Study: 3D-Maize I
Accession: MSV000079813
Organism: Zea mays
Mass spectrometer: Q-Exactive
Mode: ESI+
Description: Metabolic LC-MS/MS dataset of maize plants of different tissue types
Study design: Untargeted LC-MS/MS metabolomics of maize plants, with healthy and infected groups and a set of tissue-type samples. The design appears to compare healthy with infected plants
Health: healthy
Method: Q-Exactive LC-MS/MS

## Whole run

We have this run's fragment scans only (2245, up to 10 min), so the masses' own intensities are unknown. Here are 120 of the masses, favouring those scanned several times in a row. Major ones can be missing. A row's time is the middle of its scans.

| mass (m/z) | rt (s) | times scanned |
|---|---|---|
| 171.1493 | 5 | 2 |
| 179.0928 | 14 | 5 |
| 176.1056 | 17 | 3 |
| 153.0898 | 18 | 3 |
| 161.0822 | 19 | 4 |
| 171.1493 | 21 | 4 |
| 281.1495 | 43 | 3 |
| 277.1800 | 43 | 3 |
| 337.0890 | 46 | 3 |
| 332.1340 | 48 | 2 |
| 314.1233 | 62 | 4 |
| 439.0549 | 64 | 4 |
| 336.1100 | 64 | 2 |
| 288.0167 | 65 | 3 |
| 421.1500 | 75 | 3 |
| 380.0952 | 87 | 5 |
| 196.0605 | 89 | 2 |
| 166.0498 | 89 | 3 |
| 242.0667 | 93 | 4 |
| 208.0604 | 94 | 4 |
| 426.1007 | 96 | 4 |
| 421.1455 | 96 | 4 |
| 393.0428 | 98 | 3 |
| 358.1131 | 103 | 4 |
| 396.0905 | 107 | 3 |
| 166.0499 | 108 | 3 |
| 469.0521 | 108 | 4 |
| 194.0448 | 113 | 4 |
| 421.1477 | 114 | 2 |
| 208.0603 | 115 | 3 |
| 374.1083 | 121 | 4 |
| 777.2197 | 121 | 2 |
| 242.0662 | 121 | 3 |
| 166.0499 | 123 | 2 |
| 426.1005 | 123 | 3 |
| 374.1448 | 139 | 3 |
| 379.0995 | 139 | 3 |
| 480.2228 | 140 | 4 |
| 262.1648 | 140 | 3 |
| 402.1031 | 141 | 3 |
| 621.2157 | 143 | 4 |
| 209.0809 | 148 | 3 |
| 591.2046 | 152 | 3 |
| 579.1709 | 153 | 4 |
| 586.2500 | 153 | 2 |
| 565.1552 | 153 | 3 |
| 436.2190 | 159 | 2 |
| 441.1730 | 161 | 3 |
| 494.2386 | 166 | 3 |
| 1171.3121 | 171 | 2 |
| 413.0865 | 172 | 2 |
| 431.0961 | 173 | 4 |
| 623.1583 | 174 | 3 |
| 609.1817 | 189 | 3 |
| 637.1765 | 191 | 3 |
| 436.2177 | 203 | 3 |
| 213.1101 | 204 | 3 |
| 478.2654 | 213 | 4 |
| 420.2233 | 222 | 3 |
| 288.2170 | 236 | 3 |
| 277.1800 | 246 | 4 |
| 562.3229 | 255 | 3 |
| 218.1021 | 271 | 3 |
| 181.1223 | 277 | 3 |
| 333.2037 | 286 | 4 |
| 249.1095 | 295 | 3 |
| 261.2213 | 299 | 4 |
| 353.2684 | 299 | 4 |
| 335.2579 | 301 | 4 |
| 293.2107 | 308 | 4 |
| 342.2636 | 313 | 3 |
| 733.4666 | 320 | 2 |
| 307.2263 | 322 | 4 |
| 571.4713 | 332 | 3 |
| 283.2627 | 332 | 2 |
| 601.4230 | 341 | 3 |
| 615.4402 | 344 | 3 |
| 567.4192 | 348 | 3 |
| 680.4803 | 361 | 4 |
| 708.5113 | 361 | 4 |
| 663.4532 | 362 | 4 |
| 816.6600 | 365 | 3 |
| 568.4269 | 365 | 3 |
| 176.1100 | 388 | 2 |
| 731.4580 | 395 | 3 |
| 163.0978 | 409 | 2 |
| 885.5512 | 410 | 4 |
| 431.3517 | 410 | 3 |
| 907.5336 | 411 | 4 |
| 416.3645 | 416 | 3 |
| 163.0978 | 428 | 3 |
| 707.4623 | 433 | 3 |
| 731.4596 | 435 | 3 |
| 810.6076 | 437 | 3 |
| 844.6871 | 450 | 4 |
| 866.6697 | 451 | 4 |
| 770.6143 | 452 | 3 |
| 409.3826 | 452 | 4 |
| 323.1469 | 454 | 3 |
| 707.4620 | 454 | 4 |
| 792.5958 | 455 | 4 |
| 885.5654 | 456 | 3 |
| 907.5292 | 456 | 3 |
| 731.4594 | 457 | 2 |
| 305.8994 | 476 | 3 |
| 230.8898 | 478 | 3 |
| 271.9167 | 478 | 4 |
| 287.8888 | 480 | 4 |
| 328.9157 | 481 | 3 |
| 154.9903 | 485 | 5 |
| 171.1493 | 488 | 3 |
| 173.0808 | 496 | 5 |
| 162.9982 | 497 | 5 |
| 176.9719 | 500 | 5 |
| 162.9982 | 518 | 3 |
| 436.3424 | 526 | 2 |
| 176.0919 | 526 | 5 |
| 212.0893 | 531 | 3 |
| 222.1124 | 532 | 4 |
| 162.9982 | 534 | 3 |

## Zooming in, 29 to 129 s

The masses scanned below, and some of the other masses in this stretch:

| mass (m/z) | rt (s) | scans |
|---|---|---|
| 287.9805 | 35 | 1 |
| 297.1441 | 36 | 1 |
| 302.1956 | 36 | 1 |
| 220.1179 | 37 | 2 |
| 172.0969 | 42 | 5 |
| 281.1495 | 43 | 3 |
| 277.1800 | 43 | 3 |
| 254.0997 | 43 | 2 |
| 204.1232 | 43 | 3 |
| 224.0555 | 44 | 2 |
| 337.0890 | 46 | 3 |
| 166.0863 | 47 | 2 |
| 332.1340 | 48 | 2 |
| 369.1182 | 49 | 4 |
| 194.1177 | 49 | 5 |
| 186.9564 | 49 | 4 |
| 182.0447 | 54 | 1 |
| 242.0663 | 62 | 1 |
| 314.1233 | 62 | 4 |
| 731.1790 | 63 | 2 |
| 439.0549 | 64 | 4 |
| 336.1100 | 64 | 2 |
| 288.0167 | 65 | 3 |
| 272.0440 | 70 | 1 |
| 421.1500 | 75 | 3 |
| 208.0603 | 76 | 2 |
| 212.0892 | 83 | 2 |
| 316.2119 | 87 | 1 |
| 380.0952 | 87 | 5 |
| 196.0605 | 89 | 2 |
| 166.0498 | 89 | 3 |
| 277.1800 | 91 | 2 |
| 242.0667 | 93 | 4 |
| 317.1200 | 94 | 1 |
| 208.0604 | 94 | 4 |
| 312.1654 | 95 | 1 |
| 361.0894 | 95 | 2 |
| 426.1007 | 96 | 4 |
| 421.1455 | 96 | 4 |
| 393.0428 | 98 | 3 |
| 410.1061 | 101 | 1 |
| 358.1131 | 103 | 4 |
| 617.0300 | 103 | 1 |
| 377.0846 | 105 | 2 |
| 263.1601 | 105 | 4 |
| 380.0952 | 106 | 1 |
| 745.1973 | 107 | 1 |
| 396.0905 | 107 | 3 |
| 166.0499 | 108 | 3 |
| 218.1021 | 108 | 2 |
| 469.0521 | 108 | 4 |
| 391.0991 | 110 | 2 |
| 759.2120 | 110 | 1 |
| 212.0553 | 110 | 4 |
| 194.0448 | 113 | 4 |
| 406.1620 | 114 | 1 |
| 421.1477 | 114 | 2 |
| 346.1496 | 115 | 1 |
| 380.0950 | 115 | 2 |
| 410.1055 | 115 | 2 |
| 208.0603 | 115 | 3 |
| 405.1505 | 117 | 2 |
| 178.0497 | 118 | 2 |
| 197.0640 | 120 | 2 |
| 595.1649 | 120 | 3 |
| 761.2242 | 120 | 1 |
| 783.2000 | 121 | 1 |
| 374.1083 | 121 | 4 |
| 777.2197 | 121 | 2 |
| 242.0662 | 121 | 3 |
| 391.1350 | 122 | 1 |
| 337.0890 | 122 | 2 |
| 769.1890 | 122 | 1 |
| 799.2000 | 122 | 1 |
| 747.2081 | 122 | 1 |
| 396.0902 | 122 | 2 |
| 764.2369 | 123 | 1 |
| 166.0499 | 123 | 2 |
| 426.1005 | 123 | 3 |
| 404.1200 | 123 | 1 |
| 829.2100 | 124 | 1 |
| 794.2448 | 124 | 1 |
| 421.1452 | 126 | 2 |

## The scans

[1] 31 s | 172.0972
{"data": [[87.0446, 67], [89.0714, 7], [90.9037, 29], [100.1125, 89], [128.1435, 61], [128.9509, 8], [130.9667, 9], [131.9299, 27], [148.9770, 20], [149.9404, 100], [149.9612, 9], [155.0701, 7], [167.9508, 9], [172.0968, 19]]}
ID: The ion is C8H14NO3+. A better scan would help confirm this. Some main peaks are unassigned, so the spectrum may be mixed.

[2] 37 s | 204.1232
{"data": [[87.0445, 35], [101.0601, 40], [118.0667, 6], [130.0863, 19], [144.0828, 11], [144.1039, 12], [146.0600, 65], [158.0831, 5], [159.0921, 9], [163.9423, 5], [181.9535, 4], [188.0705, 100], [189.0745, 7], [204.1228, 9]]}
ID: Ion formula probably C9H18NO4+. Some main peaks are unassigned, so the spectrum may be mixed.

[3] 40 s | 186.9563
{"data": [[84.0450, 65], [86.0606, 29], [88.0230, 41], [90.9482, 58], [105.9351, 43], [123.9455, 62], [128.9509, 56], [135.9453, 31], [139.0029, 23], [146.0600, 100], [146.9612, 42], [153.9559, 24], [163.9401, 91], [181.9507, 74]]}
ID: Reads as inorganic or metal-containing ion. Estimated probability 0.80.

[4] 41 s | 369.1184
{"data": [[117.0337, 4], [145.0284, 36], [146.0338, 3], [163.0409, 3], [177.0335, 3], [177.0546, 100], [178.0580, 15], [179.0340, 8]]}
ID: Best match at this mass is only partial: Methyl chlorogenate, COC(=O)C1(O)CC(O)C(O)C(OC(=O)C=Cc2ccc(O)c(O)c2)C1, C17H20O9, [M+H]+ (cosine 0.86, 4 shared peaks). No formula scored well.

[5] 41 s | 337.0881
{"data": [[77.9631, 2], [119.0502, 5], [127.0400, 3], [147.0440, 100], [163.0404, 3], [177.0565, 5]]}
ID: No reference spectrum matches. Tentative formulas, best first: C20H14FO4+, score 0.18.

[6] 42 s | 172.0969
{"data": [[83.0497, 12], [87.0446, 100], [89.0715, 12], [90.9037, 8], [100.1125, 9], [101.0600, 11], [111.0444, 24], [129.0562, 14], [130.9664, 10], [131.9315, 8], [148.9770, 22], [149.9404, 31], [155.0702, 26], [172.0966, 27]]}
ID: The ion is C8H14NO3+. A better scan would help confirm this. Estimated probability 0.97.
Peak assignments: 172.0966 precursor; 155.0702 C8H11O3+ (NH3 lost); 111.0444 C6H7O2+ (C2H7NO lost); 101.0600 C5H9O2+ (C3H5NO lost); 100.1125 C6H14N+ (C2O3 lost); 87.0446 C4H7O2+ (C4H7NO lost); 83.0497 C5H7O+ (C3H7NO2 lost)

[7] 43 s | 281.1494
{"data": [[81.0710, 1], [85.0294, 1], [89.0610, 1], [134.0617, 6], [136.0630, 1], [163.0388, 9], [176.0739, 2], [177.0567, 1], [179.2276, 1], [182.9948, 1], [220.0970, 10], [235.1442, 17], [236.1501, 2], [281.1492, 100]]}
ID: Ion formula probably C14H21N2O4+. Estimated probability 0.83.
Peak assignments: 281.1492 precursor; 235.1442 C13H19N2O2+ (CH2O2 lost); 220.0970 C12H14NO3+ (C2H7NO lost); 163.0388 C9H7O3+; 85.0294 C4H5O2+

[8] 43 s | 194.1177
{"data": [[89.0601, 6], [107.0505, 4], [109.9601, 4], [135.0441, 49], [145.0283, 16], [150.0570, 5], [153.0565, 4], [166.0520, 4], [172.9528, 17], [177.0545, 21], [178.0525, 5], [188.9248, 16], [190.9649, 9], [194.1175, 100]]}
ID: The ion is C11H16NO2+.

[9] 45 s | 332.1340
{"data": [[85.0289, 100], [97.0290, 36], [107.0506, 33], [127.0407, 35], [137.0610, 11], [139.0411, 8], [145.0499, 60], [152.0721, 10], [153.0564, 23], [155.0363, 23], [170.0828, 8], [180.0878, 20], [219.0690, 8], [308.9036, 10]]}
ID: The ion is C14H22NO8+. Estimated probability 0.98. Likely class: Organooxygen compounds. A better scan would help confirm this.
Peak assignments: 180.0878 C6H14NO5+; 145.0499 C6H9O4+; 97.0290 C5H5O2+; 85.0289 C4H5O2+

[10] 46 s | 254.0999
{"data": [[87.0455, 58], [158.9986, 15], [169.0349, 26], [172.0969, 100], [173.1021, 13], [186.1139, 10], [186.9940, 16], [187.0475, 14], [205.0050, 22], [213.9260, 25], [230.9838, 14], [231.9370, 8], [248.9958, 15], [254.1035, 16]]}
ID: Likely formula C10H17NO5 ([M+Na]+, ion C10H17NNaO5+).

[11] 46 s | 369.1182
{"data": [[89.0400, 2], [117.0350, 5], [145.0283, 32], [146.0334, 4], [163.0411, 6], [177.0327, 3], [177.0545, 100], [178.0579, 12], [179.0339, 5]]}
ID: Tentatively 3-O-Feruloylquinic acid, COc1cc(C=CC(=O)OC2CC(O)(C(=O)O)CC(O)C2O)ccc1O (C17H20O9, [M+H]+). Estimated probability 0.68. Likely class: Organooxygen compounds.
Ranked candidates for C17H20O9 [M+H]+: 3-O-Feruloylquinic acid, COc1cc(C=CC(=O)OC2CC(O)(C(=O)O)CC(O)C2O)ccc1O: 68%; COc1ccc(C=CC(=O)OC2CC(O)(C(=O)O)CC(O)C2O)cc1O: 8%; 4-Feruloylquinic acid, COc1cc(C=CC(=O)OC2C(O)CC(O)(C(=O)O)CC2O)ccc1O: 4%; not listed: 20%
Peak assignments: 179.0339 C9H7O4+; 177.0545 C10H9O3+; 145.0283 C9H5O2+

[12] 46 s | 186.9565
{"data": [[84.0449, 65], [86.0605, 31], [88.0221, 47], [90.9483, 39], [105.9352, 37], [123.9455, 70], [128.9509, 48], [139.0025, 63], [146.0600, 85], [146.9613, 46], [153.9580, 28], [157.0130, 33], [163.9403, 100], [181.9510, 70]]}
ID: Reads as inorganic or metal-containing ion. Estimated probability 0.80.

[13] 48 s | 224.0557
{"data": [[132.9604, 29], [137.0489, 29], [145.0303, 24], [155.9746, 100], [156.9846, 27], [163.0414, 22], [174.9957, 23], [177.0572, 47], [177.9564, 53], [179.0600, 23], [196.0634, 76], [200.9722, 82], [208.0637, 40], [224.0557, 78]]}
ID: Ion formula probably C10H10NO5+. A better scan would help confirm this. Some main peaks are unassigned, so the spectrum may be mixed.

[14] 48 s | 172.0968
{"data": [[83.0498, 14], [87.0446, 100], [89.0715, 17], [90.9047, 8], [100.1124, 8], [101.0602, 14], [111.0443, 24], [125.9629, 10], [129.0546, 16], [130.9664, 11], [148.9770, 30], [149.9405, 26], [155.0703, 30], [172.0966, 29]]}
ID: Ion formula probably C8H14NO3+. Possibly formed in the source. Estimated probability 0.80.
Peak assignments: 172.0966 precursor; 155.0703 C8H11O3+ (NH3 lost); 129.0546 C6H9O3+ (C2H5N lost); 111.0443 C6H7O2+ (C2H7NO lost); 101.0602 C5H9O2+ (C3H5NO lost); 100.1124 C6H14N+ (C2O3 lost); 87.0446 C4H7O2+ (C4H7NO lost); 83.0498 C5H7O+ (C3H7NO2 lost)

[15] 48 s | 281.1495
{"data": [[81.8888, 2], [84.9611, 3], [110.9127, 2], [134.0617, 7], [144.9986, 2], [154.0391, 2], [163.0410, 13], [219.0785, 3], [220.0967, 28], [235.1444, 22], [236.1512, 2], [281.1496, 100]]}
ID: Ion formula probably C14H21N2O4+. Estimated probability 0.83.
Peak assignments: 281.1496 precursor; 235.1444 C13H19N2O2+ (CH2O2 lost); 220.0967 C12H14NO3+ (C2H7NO lost)

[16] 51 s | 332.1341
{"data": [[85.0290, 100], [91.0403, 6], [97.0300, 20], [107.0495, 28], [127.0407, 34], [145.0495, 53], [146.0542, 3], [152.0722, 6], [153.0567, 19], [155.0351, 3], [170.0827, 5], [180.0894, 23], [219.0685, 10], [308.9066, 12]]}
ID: Likely formula C14H18O8 ([M+NH4]+, ion C14H22NO8+). Estimated probability 0.93. Likely class: Organooxygen compounds. A better scan would help confirm this.
Ranked candidates for C14H18O8 [M+NH4]+: O=C(O)Cc1ccc(OC2OC(CO)C(O)C(O)C2O)cc1: 10%; O=C(Cc1ccc(O)cc1)OC1OC(CO)C(O)C(O)C1O (in silico): 3%; not listed: 87%
Peak assignments: 153.0567 C11H7N+•; 145.0495 C6H9O4+; 107.0495 C7H7O+; 85.0290 C4H5O2+

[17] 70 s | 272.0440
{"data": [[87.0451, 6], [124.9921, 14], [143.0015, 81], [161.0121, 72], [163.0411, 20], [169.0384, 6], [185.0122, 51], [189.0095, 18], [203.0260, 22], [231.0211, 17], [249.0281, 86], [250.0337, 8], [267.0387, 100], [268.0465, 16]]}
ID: Likely calcium adduct ion: CaC9H14NO6+. Estimated probability 0.83.

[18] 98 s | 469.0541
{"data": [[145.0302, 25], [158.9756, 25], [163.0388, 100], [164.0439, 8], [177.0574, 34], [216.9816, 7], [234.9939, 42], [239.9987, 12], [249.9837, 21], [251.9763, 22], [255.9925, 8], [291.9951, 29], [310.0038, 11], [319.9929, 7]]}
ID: Likely calcium adduct ion: CaC18H18N2O9Na+. Estimated probability 0.58.

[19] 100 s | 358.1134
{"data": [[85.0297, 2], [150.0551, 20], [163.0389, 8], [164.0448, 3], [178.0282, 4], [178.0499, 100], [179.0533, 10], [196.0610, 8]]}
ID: [M+H]+ of C15H19NO9; probably HMBOA + O-Hex, COc1ccc2c(c1)OC(OC1OC(CO)C(O)C(O)C1O)C(=O)N2 or a near isomer. Estimated probability 0.75.
Peak assignments: 196.0610 C9H10NO4+; 178.0499 C9H8NO3+; 163.0389 C9H7O3+; 150.0551 C8H8NO2+

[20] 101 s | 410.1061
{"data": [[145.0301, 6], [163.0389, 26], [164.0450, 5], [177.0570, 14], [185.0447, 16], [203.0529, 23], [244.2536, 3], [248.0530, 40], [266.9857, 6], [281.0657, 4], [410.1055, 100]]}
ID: Ion formula probably C16H21NNaO10+. Possibly formed in the source. Estimated probability 0.66.
Peak assignments: 410.1055 precursor; 281.0657 C13H13O7+; 248.0530 C10H11NNaO5+; 203.0529 C6H12NaO6+; 185.0447 C8H9O5+; 177.0570 C13H7N+•; 163.0389 C9H7O3+

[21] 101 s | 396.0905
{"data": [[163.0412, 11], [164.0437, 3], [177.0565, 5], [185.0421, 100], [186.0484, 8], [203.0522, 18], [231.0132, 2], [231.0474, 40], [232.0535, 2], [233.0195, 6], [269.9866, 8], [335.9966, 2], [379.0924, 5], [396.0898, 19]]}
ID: [M+Na]+ of C15H19NO10; probably DIMBOA + O-Hex, COc1ccc2c(c1)OC(OC1OC(CO)C(O)C(O)C1O)C(=O)N2O or a near isomer. A better scan would help confirm this. Estimated probability 0.79.
Peak assignments: 396.0898 precursor; 269.9866 C7H5NNaO9+; 231.0474 C7H12NaO7+; 203.0522 C6H12NaO6+; 185.0421 C6H10NaO5+

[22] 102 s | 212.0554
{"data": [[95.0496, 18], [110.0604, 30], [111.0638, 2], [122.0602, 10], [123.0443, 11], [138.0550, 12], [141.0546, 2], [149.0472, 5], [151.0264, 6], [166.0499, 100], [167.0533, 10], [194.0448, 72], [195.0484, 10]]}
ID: [M+H]+ of C9H9NO5, probably DIMBOA, COc1ccc2c(c1)OC(O)C(=O)N2O. Estimated probability 0.80. Likely class: Benzoxazines.
Ranked candidates for C9H9NO5 [M+H]+: DIMBOA, COc1ccc2c(c1)OC(O)C(=O)N2O: 80%; not listed: 20%
Peak assignments: 194.0448 C9H8NO4+ (H2O lost); 166.0499 C8H8NO3+ (CH2O2 lost); 138.0550 C7H8NO2+ (C2H2O3 lost); 123.0443 C7H7O2+ (C2H3NO3 lost); 122.0602 C7H8NO+ (C2H2O4 lost); 110.0604 C6H8NO+; 95.0496 C6H7O+

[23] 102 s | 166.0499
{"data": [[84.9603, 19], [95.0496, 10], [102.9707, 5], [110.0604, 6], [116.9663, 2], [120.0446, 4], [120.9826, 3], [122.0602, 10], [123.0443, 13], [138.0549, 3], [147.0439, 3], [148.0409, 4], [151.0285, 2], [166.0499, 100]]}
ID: Likely formula C8H7NO3 ([M+H]+, ion C8H8NO3+). A better scan would help confirm this. Estimated probability 0.86.
Ranked candidates for C8H7NO3 [M+H]+: Coixol, COc1ccc2nc(O)oc2c1: 26%; 5-methoxy-3H-1,3-benzoxazol-2-one, COc1ccc2oc(=O)[nH]c2c1: 5%; not listed: 69%
Peak assignments: 166.0499 precursor; 138.0549 C7H8NO2+ (CO lost); 123.0443 C7H7O2+ (HNCO lost); 122.0602 C7H8NO+ (CO2 lost); 120.0446 C7H6NO+ (CH2O2 lost); 110.0604 C6H8NO+ (C2O2 lost); 95.0496 C6H7O+ (C2HNO2 lost)

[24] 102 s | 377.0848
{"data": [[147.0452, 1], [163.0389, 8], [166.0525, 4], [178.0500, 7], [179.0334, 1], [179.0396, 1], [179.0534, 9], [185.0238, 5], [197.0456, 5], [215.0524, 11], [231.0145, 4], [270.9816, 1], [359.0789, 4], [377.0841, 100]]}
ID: Tentatively Chlorogenic Acid, O=C(C=Cc1ccc(O)c(O)c1)OC1CC(O)(C(=O)O)CC(O)C1O (C16H18O9, [M+Na]+). A better scan would help confirm this. Estimated probability 0.50.
Ranked candidates for C16H18O9 [M+Na]+: Chlorogenic Acid, O=C(C=Cc1ccc(O)c(O)c1)OC1CC(O)(C(=O)O)CC(O)C1O: 50%; Cryptochlorogenic acid, O=C(C=Cc1ccc(O)c(O)c1)OC1C(O)CC(O)(C(=O)O)CC1O: 12%; 1-Caffeoylquinic acid, O=C(C=Cc1ccc(O)c(O)c1)OC1(C(=O)O)CC(O)C(O)C(O)C1: 5%; O=C(C=Cc1ccc(O)c(O)c1)OC1CC(O)C(C(=O)O)C(O)C1O: 4%; O=C(C=Cc1cccc(O)c1O)OC1C(O)CC(O)(C(=O)O)CC1O: 4%; not listed: 25%
Peak assignments: 377.0841 precursor; 231.0145 C8H7O8+; 215.0524 C7H12NaO6+; 197.0456 C9H9O5+; 179.0334 C9H7O4+; 163.0389 C9H7O3+; 147.0452 C9H7O2+

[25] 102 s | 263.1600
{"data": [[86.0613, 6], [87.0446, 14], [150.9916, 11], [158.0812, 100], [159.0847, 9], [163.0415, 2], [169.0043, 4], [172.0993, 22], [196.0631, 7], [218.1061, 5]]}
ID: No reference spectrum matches. Tentative formulas, best first: C11H23N2O5+, score 0.32. Small ions: 158.0812 C7H12NO3+, 87.0446 C4H7O2+.

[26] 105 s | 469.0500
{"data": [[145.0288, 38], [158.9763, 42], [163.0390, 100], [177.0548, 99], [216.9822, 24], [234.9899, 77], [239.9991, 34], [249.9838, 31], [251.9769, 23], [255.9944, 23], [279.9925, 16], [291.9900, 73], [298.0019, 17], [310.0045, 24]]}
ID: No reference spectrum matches. Tentative formulas, best first: C11H20N4NaO11P2+, score 0.24.

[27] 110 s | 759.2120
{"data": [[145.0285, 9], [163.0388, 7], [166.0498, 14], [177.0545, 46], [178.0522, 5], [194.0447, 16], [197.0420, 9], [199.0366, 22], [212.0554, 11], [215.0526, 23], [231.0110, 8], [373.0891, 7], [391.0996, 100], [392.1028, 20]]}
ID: The ion is C34H40NaO18+. Estimated probability 0.97.
Peak assignments: 391.0996 C17H20NaO9+; 373.0891 C17H18NaO8+; 231.0110 C6H8NaO8+; 215.0526 C7H12NaO6+; 199.0366 C10H8NaO3+; 197.0420 C7H10NaO5+; 177.0545 C10H9O3+; 163.0388 C9H7O3+; 145.0285 C9H5O2+

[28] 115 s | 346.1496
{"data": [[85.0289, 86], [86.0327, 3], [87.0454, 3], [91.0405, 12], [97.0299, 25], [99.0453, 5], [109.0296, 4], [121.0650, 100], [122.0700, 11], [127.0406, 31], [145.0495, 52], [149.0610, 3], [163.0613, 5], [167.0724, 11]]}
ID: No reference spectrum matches. No formula scored well. Small ions: 121.0650 C8H9O+, 85.0289 C4H5O2+.

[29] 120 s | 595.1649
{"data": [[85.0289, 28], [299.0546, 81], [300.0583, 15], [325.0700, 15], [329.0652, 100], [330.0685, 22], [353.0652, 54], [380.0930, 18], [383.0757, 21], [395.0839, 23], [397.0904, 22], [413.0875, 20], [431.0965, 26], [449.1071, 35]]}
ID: Level 3: related to the [M+H-H2O]+ ion of Neoeriocitrin, CC1OC(OC2C(Oc3cc(O)c4c(c3)OC(c3ccc(O)c(O)c3)CC4=O)OC(CO)C(O)C2O)C(O)C(O)C1O, with +O (+15.9949 Da). Ion formula C27H31O15+. Reads as an extra oxygen (hydroxylated or oxidized form). Treat the relationship as a lead only.
Peak assignments: 449.1071 C21H21O11+; 431.0965 C21H19O10+; 413.0875 C21H17O9+; 395.0839 C14H19O13+; 383.0757 C20H15O8+; 353.0652 C19H13O7+; 329.0652 C17H13O7+; 325.0700 C18H13O6+; 299.0546 C16H11O6+; 85.0289 C4H5O2+

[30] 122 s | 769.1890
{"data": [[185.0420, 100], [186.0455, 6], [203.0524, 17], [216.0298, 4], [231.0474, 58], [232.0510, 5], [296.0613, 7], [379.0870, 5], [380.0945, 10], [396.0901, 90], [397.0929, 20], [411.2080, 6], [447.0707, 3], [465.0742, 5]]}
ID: The ion is C30H38N2NaO20+. Estimated probability 0.97.
Peak assignments: 396.0901 C15H19NNaO10+; 380.0945 C15H19NNaO9+; 296.0613 C9H14NO10+; 231.0474 C7H12NaO7+; 203.0524 C6H12NaO6+; 185.0420 C6H10NaO5+

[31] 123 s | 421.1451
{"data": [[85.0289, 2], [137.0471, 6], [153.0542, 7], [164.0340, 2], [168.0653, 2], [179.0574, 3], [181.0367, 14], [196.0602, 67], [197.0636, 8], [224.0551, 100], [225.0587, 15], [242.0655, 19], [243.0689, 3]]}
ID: [M+NH4]+ of C16H21NO11; probably COc1ccc2c(c1OC)OC(OC1OC(CO)C(O)C(O)C1O)C(=O)N2O or a near isomer. Estimated probability 0.72. Likely class: Organooxygen compounds.
Peak assignments: 242.0655 C10H12NO6+; 224.0551 C10H10NO5+; 196.0602 C9H10NO4+; 181.0367 C8H7NO4+•; 153.0542 C8H9O3+

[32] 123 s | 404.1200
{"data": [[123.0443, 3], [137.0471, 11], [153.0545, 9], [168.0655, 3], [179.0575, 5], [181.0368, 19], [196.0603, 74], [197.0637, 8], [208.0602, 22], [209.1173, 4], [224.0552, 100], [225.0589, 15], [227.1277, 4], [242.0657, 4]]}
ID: Elutes with scan 31, and the two masses fit one molecule, C16H21NO11, as [M+NH4]+ there and [M+H]+ here. [M+H]+ of C16H21NO11; a weak lead is COc1ccc2c(c1OC)OC(OC1OC(CO)C(O)C(O)C1O)C(=O)N2O or something close to it. Estimated probability 0.58. Likely class: Organooxygen compounds.
Peak assignments: 242.0657 C10H12NO6+; 224.0552 C10H10NO5+; 208.0602 C10H10NO4+; 196.0603 C9H10NO4+; 181.0368 C8H7NO4+•; 153.0545 C8H9O3+; 137.0471 C7H7NO2+•

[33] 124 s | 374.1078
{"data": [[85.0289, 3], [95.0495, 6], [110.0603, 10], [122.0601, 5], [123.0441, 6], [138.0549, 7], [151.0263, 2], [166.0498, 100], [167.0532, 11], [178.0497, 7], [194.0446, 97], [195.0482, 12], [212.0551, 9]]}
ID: Level 3: C15H19NO10 | [M+H]+ | DIMBOA + O-Hex or isomer | COc1ccc2c(c1)OC(OC1OC(CO)C(O)C(O)C1O)C(=O)N2O. Compound class: Organic oxygen compounds > Organooxygen compounds.
Peak assignments: 212.0551 C9H10NO5+; 194.0446 C9H8NO4+; 178.0497 C9H8NO3+; 166.0498 C8H8NO3+; 138.0549 C7H8NO2+; 122.0601 C7H8NO+; 110.0603 C6H8NO+; 95.0495 C6H7O+; 85.0289 C4H5O2+

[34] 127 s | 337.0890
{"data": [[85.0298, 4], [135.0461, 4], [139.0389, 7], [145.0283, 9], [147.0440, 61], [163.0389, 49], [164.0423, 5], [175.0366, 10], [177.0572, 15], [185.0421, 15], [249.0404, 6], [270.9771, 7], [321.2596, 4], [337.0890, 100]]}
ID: Likely formula C14H18O8 ([M+Na]+, ion C14H18NaO8+). A better scan would help confirm this. Estimated probability 0.85.
Peak assignments: 337.0890 precursor; 249.0404 C12H9O6+; 185.0421 C6H10NaO5+; 175.0366 C8H8NaO3+; 163.0389 C9H7O3+; 147.0440 C9H7O2+; 145.0283 C9H5O2+; 139.0389 C7H7O3+

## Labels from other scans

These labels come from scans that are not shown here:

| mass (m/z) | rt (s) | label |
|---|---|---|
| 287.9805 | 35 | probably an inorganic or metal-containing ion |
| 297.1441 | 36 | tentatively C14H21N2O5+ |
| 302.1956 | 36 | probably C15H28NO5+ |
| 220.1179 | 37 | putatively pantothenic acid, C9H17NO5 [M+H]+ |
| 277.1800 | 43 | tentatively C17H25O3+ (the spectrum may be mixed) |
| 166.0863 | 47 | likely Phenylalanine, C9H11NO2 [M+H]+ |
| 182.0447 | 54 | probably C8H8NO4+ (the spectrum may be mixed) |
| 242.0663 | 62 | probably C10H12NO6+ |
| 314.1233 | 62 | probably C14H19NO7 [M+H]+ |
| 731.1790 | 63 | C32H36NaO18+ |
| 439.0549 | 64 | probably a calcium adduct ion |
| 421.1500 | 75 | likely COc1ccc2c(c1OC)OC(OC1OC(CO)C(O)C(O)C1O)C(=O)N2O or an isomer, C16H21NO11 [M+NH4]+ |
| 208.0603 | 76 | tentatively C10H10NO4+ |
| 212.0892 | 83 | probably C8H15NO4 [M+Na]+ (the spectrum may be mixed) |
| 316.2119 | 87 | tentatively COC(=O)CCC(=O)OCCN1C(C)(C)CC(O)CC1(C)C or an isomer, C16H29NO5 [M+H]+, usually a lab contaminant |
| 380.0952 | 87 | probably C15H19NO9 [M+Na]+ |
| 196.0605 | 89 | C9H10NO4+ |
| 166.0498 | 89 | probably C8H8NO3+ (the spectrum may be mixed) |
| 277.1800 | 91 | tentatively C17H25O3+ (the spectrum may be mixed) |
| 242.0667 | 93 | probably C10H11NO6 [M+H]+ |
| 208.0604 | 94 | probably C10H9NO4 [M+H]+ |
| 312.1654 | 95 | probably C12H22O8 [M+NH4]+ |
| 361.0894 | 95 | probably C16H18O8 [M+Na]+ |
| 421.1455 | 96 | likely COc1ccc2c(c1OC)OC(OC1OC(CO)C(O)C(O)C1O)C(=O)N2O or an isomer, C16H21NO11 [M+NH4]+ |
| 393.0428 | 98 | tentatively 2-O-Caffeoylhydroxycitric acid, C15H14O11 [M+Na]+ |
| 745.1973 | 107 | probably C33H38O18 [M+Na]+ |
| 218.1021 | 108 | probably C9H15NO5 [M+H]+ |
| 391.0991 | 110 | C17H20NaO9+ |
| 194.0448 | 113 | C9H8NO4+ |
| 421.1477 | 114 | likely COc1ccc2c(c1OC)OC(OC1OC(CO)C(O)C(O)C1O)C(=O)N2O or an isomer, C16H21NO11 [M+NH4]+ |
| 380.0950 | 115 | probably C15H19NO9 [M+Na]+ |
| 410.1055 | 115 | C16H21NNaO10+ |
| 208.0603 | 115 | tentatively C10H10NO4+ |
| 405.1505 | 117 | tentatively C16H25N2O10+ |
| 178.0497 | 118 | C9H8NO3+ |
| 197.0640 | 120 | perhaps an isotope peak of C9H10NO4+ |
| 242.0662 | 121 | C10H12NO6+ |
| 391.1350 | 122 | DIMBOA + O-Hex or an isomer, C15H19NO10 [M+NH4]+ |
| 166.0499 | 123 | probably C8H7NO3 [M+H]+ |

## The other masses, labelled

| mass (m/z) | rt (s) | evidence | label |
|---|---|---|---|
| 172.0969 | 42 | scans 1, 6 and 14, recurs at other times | probably C8H14NO3+ (the spectrum may be mixed) (perhaps background, or a peak's tail) |
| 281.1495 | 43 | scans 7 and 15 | tentatively C14H21N2O4+ |
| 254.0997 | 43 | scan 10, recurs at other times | probably C10H17NO5 [M+Na]+ (perhaps background, or a peak's tail) |
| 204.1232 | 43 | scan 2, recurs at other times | tentatively C9H18NO4+ (the spectrum may be mixed) (perhaps background, or a peak's tail) |
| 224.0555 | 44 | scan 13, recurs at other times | tentatively C10H10NO5+ (the spectrum may be mixed) (perhaps background, or a peak's tail) |
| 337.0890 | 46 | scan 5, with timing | probably [M+Na]+ of the molecule that gives 332.1340 (C14H18O8) |
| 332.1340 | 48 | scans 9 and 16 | probably C14H18O8 [M+NH4]+ |
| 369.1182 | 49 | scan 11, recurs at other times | tentatively 3-O-Feruloylquinic acid, C17H20O9 [M+H]+ (perhaps background, or a peak's tail) |
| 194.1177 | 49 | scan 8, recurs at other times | probably C11H16NO2+ (perhaps background, or a peak's tail) |
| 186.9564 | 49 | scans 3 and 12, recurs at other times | probably an inorganic or metal-containing ion (perhaps background, or a peak's tail) |
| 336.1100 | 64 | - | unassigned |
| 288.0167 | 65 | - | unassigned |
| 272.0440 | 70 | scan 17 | probably a calcium adduct ion |
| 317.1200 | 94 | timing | probably [M+Na]+ of the molecule that gives 312.1654 (C12H22O8) |
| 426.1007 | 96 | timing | probably [M+Na]+ of the molecule that gives 421.1455 (C16H21NO11) |
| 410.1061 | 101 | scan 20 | tentatively C16H21NNaO10+ |
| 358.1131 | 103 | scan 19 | likely HMBOA + O-Hex or an isomer, C15H19NO9 [M+H]+ |
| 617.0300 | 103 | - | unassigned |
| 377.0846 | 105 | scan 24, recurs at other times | tentatively Chlorogenic Acid, C16H18O9 [M+Na]+ (perhaps background, or a peak's tail) |
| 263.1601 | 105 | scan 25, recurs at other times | unassigned (perhaps background, or a peak's tail) |
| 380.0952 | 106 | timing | probably [M+Na]+ of the molecule that gives 358.1131 (likely HMBOA + O-Hex or an isomer) |
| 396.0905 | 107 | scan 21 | likely DIMBOA + O-Hex or an isomer, C15H19NO10 [M+Na]+ |
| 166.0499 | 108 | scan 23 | probably C8H7NO3 [M+H]+ |
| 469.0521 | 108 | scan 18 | probably a calcium adduct ion |
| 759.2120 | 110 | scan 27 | C34H40NaO18+ |
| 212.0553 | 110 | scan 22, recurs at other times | likely DIMBOA, C9H9NO5 [M+H]+ (perhaps background, or a peak's tail) |
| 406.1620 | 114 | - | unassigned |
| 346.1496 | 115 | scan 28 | unassigned |
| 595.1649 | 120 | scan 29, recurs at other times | C27H31O15+ (perhaps background, or a peak's tail) |
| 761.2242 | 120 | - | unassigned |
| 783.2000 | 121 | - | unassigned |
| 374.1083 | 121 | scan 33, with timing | probably [M+H]+ of the molecule that gives 391.1350 (DIMBOA + O-Hex or an isomer) |
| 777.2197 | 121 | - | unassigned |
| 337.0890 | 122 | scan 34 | probably C14H18O8 [M+Na]+ |
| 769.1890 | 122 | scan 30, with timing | probably [2M+Na]+ of the molecule that gives 391.1350 (DIMBOA + O-Hex or an isomer) |
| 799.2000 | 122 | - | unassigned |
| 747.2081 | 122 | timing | probably [2M+H]+ of the molecule that gives 391.1350 (DIMBOA + O-Hex or an isomer) |
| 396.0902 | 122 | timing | probably [M+Na]+ of the molecule that gives 391.1350 (DIMBOA + O-Hex or an isomer) |
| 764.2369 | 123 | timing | probably [2M+NH4]+ of the molecule that gives 391.1350 (DIMBOA + O-Hex or an isomer) |
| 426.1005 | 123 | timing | probably [M+Na]+ of the molecule that gives 421.1452 (C16H21NO11) |
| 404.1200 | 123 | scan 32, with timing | probably [M+H]+ of the molecule that gives 421.1452 (C16H21NO11) |
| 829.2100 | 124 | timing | probably [2M+Na]+ of the molecule that gives 421.1452 (C16H21NO11) |
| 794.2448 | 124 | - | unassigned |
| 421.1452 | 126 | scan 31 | likely COc1ccc2c(c1OC)OC(OC1OC(CO)C(O)C(O)C1O)C(=O)N2O or an isomer, C16H21NO11 [M+NH4]+ |

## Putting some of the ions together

- At 48 s, 2 masses probably come from one molecule, C14H18O8: 332.1340 [M+NH4]+ and 337.0890 [M+Na]+.
- At 95 s, 2 masses probably come from one molecule, C12H22O8: 312.1654 [M+NH4]+ and 317.1200 [M+Na]+.
- At 96 s, 2 masses probably come from one molecule, likely COc1ccc2c(c1OC)OC(OC1OC(CO)C(O)C(O)C1O)C(=O)N2O or an isomer (C16H21NO11): 421.1455 [M+NH4]+ and 426.1007 [M+Na]+.
- At 103 s, 2 masses probably come from one molecule, likely HMBOA + O-Hex or an isomer (C15H19NO9): 358.1131 [M+H]+ and 380.0952 [M+Na]+.
- At 122 s, 6 masses probably come from one molecule, DIMBOA + O-Hex or an isomer (C15H19NO10): 391.1350 [M+NH4]+, 374.1083 [M+H]+, 396.0902 [M+Na]+, 747.2081 [2M+H]+, 769.1890 [2M+Na]+ and 764.2369 [2M+NH4]+.
- At 126 s, 4 masses probably come from one molecule, likely COc1ccc2c(c1OC)OC(OC1OC(CO)C(O)C(O)C1O)C(=O)N2O or an isomer (C16H21NO11): 421.1452 [M+NH4]+, 404.1200 [M+H]+, 426.1005 [M+Na]+ and 829.2100 [2M+Na]+.